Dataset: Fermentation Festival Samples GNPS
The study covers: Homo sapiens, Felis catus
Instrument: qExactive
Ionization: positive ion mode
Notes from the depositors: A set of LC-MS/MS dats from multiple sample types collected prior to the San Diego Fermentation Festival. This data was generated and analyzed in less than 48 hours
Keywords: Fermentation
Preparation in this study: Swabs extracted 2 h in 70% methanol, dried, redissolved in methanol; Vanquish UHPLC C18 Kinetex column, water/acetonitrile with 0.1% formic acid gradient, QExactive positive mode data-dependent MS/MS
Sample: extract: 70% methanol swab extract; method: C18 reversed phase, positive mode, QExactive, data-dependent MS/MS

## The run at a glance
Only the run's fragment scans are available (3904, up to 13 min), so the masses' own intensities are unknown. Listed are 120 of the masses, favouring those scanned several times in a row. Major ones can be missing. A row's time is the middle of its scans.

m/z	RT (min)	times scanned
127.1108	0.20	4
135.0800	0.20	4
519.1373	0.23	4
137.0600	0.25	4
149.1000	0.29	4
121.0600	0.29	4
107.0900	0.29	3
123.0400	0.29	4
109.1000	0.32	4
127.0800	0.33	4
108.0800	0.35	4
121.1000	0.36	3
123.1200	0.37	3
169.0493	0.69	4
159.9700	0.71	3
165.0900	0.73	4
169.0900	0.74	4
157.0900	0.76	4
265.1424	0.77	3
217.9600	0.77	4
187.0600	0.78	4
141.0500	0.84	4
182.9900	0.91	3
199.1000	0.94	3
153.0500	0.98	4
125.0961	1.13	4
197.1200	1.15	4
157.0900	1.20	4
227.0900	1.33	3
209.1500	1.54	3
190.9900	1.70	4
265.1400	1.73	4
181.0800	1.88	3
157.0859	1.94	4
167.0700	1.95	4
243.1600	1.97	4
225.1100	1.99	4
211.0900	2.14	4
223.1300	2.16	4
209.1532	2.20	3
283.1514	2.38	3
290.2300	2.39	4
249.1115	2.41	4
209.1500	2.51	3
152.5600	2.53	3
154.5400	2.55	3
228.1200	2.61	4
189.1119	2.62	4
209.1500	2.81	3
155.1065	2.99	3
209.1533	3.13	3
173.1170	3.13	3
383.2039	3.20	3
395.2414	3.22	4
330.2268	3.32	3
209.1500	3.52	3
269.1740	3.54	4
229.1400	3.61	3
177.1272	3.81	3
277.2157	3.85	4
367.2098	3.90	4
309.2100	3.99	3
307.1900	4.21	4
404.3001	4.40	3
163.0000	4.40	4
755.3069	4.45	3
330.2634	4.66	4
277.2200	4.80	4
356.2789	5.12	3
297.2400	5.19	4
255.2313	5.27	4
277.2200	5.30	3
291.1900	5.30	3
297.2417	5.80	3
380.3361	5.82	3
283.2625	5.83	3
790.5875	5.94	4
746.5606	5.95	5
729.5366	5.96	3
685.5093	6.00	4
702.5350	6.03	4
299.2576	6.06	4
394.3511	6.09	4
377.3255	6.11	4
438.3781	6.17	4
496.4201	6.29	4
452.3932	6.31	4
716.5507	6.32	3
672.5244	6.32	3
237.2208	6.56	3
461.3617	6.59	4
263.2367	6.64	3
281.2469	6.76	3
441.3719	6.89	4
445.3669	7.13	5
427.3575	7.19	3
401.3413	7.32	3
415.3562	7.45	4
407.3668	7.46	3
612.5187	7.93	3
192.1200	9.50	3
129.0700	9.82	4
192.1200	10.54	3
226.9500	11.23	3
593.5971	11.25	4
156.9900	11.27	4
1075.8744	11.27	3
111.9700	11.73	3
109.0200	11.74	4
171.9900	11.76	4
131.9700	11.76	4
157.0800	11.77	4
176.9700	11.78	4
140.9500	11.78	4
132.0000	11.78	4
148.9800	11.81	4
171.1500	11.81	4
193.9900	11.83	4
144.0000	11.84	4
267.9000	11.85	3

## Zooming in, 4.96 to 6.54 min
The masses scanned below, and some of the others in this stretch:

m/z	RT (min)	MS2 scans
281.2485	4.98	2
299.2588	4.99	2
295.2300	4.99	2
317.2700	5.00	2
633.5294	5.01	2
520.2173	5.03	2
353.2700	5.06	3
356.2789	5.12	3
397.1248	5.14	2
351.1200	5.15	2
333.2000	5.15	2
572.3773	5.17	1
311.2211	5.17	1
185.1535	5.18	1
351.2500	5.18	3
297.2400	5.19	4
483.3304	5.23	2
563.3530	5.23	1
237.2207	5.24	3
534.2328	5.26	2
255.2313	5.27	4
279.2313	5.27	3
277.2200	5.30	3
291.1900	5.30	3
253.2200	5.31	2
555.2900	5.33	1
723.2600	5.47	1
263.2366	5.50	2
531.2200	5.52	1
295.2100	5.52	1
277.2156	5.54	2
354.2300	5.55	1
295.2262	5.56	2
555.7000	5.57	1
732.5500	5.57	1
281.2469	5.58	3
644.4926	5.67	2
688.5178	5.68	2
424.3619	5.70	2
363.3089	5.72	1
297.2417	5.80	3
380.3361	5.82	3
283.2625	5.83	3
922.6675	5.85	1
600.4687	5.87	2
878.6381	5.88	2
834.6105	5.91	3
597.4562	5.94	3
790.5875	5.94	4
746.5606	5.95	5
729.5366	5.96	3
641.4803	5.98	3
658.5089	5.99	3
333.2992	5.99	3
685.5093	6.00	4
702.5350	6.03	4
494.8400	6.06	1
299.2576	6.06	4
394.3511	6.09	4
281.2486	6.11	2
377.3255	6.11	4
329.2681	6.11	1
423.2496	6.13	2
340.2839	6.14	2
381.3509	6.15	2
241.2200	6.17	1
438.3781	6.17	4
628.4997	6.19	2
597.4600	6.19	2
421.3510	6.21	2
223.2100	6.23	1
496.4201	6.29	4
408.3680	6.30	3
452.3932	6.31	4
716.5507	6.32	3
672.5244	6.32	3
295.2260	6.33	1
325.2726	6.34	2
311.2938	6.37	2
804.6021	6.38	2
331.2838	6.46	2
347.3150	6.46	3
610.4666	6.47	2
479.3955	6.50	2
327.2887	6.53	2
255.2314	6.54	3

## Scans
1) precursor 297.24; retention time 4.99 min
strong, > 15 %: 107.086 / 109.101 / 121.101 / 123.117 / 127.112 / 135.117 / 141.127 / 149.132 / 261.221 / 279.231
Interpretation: No confident match or formula.

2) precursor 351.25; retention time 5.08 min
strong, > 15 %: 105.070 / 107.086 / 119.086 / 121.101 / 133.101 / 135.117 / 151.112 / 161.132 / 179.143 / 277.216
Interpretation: Small ions: 151.112 C10H15O+, 135.117 C10H15+, 133.101 C10H13+, 119.086 C9H11+, 107.086 C8H11+.

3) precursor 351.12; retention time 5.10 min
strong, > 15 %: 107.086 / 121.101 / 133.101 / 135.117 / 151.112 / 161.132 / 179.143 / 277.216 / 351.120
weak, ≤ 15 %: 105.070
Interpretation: Small ions: 161.132 C12H17+, 151.112 C10H15O+, 135.117 C10H15+, 133.101 C10H13+, 107.086 C8H11+.

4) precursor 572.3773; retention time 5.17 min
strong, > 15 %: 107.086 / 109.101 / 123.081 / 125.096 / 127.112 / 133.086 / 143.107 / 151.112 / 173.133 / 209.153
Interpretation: Small ions: 151.112 C10H15O+, 127.112 C8H15O+, 125.096 C8H13O+, 123.081 C8H11O+, 109.101 C8H13+.

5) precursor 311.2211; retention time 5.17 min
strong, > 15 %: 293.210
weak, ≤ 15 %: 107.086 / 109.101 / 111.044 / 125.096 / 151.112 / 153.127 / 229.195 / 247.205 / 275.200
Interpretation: Fragment formulas: 293.210 C18H29O3+, 275.200 C18H27O2+, 247.205 C17H27O+, 125.096 C8H13O+. Level 3: C18H30O4 | [M+H]+ | FA 18:3;O2 or isomer. Only the carbons, unsaturation and extra oxygens of the chain are known. Class: fatty acid.

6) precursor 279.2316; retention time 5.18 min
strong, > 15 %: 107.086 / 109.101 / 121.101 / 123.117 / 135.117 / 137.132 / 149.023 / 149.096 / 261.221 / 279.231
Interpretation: Small ions: 137.132 C10H17+, 135.117 C10H15+, 123.117 C9H15+, 109.101 C8H13+, 107.086 C8H11+.

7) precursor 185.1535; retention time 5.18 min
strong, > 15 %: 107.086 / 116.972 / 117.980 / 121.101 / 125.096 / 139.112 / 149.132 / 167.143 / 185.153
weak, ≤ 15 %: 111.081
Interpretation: Small ions: 167.143 C11H19O+, 139.112 C9H15O+, 125.096 C8H13O+, 111.081 C7H11O+.

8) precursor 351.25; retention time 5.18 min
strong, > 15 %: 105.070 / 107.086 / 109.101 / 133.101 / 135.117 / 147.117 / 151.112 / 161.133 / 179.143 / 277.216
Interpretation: Small ions: 151.112 C10H15O+, 147.117 C11H15+, 133.101 C10H13+, 109.101 C8H13+, 107.086 C8H11+.

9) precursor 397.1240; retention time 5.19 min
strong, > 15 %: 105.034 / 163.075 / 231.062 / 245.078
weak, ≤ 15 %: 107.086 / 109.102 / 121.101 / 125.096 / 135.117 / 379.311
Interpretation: Small ions: 125.096 C8H13O+, 109.102 C8H13+, 107.086 C8H11+.

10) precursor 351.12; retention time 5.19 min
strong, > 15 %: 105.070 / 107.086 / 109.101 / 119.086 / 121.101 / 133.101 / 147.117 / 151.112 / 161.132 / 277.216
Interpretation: Small ions: 161.132 C12H17+, 151.112 C10H15O+, 133.101 C10H13+, 109.101 C8H13+, 107.086 C8H11+.

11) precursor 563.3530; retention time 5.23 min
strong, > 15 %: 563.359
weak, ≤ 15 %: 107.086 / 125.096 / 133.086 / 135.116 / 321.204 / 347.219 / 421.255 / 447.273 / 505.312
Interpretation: Small ions: 133.086 C6H13O3+, 125.096 C8H13O+, 107.086 C8H11+. Often a marker: 133.086 (polyethylene glycol unit); isomers are possible.

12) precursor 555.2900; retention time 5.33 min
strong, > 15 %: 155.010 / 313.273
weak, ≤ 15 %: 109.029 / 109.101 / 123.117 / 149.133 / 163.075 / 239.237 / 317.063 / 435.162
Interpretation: Small ions: 109.101 C8H13+.

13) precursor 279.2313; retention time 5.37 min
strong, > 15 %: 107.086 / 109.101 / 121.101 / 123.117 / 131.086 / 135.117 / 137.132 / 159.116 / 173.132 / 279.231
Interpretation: Level 3: C18H30O2 | [M+H]+ | FA 18:3 or isomer. Class: fatty acid.

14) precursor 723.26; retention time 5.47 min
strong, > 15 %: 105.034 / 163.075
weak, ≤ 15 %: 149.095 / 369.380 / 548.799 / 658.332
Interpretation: Unknown.

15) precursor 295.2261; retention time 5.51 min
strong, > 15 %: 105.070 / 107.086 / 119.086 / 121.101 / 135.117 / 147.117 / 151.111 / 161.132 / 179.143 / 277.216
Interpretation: Fragments: 277.216 C18H29O2+, 179.143 C12H19O+, 151.111 C10H15O+. C18H30O3, [M+H]+: FA 18:3;O or an isomer (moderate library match). Class: fatty acid.

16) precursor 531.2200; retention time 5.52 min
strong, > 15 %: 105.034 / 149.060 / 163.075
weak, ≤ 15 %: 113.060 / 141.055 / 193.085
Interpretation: Small ions: 113.060 C6H9O2+.

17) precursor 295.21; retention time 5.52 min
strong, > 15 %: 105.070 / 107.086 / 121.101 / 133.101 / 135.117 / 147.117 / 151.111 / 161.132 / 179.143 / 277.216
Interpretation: Small ions: 161.132 C12H17+, 151.111 C10H15O+, 135.117 C10H15+, 107.086 C8H11+, 105.070 C8H9+.

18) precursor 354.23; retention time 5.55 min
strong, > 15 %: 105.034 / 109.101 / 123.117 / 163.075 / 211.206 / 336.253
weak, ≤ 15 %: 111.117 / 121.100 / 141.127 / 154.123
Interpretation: Small ions: 123.117 C9H15+, 111.117 C8H15+, 109.101 C8H13+.

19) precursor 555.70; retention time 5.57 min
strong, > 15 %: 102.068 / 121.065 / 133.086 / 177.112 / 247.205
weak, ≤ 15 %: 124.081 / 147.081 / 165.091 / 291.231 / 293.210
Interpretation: Small ions: 133.086 C6H13O3+, 121.065 C8H9O+. Often a marker: 133.086 (polyethylene glycol unit); isomers are possible.

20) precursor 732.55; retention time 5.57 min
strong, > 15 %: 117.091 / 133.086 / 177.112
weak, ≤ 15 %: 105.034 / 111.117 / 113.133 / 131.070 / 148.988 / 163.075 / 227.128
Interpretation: Small ions: 133.086 C6H13O3+, 131.070 C6H11O3+, 117.091 C6H13O2+, 111.117 C8H15+. Often a marker: 133.086 (polyethylene glycol unit); isomers are possible.

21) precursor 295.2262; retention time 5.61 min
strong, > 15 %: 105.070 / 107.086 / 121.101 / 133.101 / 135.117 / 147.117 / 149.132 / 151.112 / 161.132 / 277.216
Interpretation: Assigned product ions: 277.216 C18H29O2+, 151.112 C10H15O+, 107.086 C8H11+. [M+H]+ of C18H30O3. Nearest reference: FA 18:3;O; the fit is partial. Compound class: fatty acid.

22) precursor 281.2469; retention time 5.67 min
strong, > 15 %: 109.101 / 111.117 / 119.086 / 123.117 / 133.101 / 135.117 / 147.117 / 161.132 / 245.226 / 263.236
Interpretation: [M+H]+ of C18H32O2. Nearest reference: FA 18:2; the fit is partial.

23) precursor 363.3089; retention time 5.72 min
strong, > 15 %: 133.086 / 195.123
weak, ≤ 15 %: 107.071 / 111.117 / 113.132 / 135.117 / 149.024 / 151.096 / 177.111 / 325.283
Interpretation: Assigned product ions: 195.123 C8H19O5+, 151.096 C6H15O4+. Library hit: 3,6,9,12-Tetraoxatetracosan-1-ol; C20H42O5; [M+H]+; CCCCCCCCCCCCOCCOCCOCCOCCO. The spectrum does not place double bonds or branches.

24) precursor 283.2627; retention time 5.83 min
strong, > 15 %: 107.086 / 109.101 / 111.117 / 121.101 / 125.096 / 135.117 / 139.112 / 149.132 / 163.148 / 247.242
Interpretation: Level 3: C18H34O2 | [M+H]+ | FA 18:1 or isomer. Compound class: fatty acid.

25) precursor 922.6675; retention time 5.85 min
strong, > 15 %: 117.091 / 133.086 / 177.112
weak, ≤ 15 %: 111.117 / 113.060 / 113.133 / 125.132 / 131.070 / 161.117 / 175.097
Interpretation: Small ions: 133.086 C6H13O3+, 131.070 C6H11O3+, 117.091 C6H13O2+, 111.117 C8H15+. Often a marker: 133.086 (polyethylene glycol unit); isomers are possible.

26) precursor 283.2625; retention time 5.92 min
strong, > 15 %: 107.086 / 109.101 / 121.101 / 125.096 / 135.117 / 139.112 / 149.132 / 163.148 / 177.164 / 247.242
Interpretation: C18H34O2, [M+H]+: FA 18:1 or an isomer (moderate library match). The chain is known only by its carbons and double bonds.

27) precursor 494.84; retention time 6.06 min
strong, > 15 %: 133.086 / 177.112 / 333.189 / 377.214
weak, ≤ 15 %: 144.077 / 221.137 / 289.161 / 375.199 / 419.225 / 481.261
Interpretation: Small ions: 144.077 C5H10N3O2+, 133.086 C6H13O3+. Often a marker: 133.086 (polyethylene glycol unit); isomers are possible.

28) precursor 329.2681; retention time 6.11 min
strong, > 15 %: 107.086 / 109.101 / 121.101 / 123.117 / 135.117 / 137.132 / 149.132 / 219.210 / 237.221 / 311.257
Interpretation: Fragments: 237.221 C16H29O+, 219.210 C16H27+, 149.132 C11H17+, 135.117 C10H15+, 123.117 C9H15+, 107.086 C8H11+. [M+H]+ of C19H36O4. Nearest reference: MG 16:1; the fit is partial. Belongs to monoacylglycerol.

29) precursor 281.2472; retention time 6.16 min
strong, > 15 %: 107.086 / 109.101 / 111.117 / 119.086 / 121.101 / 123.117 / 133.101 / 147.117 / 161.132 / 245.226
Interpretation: The precursor loses H4O2 (two waters) to 245.226. Tentative: FA 18:2 (C18H32O2, [M+H]+). Class: fatty acid.

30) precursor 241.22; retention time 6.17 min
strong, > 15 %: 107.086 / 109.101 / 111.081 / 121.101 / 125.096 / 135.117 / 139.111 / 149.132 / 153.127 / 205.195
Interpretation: No annotation.

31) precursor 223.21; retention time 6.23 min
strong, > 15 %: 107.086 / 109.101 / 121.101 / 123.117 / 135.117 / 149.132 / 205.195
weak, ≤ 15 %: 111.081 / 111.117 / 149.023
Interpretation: No confident match or formula.

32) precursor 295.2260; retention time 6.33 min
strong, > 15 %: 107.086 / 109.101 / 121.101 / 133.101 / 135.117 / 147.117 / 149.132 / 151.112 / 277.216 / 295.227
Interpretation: Assigned ions: 277.216 C18H29O2+, 135.117 C10H15+, 133.101 C10H13+. [M+H]+ of C18H30O3. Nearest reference: FA 18:3;O; the fit is partial. Only the carbons, unsaturation and extra oxygens of the chain are known.

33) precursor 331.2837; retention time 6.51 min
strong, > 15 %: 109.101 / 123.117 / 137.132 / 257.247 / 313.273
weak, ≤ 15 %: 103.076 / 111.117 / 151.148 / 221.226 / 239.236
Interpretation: The precursor loses H2O (water) to 313.273, C3H6O2 (methyl acetate or propionic acid) to 257.247. Tentative: MG 16:0 (C19H38O4, [M+H]+). (monoacylglycerol)

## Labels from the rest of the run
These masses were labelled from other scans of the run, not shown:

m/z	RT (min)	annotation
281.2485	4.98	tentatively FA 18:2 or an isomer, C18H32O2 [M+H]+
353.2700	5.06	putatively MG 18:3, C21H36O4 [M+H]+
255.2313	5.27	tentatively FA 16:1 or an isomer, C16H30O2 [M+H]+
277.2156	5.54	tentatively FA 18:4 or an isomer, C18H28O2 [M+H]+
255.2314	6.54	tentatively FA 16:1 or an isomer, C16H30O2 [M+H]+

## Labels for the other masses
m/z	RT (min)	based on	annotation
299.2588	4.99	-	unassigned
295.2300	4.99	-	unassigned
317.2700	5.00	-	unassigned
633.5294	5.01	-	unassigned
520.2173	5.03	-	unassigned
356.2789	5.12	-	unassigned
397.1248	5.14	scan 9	unassigned
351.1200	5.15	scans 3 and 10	unassigned
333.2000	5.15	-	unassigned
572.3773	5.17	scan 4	unassigned
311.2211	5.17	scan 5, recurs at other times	tentatively FA 18:3;O2 or an isomer, C18H30O4 [M+H]+ (perhaps background, or a peak's tail)
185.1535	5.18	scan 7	unassigned
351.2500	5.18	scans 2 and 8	unassigned
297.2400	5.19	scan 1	unassigned
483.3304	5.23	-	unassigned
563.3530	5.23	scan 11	unassigned
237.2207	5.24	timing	probably [M+H-H2O]+ of the molecule that gives 255.2313 (tentatively FA 16:1 or an isomer)
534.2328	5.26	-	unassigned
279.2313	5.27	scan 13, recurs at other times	tentatively FA 18:3 or an isomer, C18H30O2 [M+H]+ (perhaps background, or a peak's tail)
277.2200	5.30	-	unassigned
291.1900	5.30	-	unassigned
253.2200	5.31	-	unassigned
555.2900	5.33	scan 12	unassigned
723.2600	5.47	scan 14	unassigned
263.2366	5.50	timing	probably [M+H-H2O]+ of the molecule that gives 281.2469 (tentatively FA 18:2 or an isomer)
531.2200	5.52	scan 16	unassigned
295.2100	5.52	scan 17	unassigned
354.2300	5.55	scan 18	unassigned
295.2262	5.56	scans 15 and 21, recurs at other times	tentatively FA 18:3;O or an isomer, C18H30O3 [M+H]+ (perhaps background, or a peak's tail)
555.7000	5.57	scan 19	unassigned
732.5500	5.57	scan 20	unassigned
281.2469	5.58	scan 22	tentatively FA 18:2 or an isomer, C18H32O2 [M+H]+
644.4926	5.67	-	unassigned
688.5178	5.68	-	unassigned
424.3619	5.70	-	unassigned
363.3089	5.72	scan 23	putatively 3,6,9,12-Tetraoxatetracosan-1-ol or an isomer, C20H42O5 [M+H]+, usually a lab contaminant
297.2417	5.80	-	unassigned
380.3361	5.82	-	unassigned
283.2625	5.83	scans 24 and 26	tentatively FA 18:1 or an isomer, C18H34O2 [M+H]+
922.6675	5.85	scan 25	unassigned
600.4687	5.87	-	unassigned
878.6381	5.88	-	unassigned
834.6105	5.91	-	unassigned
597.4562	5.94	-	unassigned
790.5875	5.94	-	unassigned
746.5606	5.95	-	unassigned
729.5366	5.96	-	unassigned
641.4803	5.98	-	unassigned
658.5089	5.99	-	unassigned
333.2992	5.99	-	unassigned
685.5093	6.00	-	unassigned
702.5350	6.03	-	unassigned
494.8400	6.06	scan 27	unassigned
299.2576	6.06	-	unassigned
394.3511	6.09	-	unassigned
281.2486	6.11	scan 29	tentatively FA 18:2 or an isomer, C18H32O2 [M+H]+
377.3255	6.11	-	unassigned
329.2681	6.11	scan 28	tentatively MG 16:1 or an isomer, C19H36O4 [M+H]+
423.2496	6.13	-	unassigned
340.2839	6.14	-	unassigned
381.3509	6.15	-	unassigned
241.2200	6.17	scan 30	unassigned
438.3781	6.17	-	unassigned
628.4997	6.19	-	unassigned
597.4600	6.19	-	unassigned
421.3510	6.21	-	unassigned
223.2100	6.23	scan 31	unassigned
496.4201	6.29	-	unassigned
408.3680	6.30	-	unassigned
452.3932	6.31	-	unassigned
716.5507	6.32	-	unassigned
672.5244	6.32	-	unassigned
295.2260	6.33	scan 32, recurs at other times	tentatively FA 18:3;O or an isomer, C18H30O3 [M+H]+ (perhaps background, or a peak's tail)
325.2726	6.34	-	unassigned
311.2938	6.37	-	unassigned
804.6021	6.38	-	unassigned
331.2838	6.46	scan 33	tentatively MG 16:0 or an isomer, C19H38O4 [M+H]+
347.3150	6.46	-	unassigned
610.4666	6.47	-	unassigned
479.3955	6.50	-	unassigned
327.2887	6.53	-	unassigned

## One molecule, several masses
- At 5.27 min, 2 masses probably come from one molecule, tentatively FA 16:1 or an isomer (C16H30O2): 255.2313 [M+H]+ and 237.2207 [M+H-H2O]+.
- At 5.58 min, 2 masses probably come from one molecule, tentatively FA 18:2 or an isomer (C18H32O2): 281.2469 [M+H]+ and 263.2366 [M+H-H2O]+.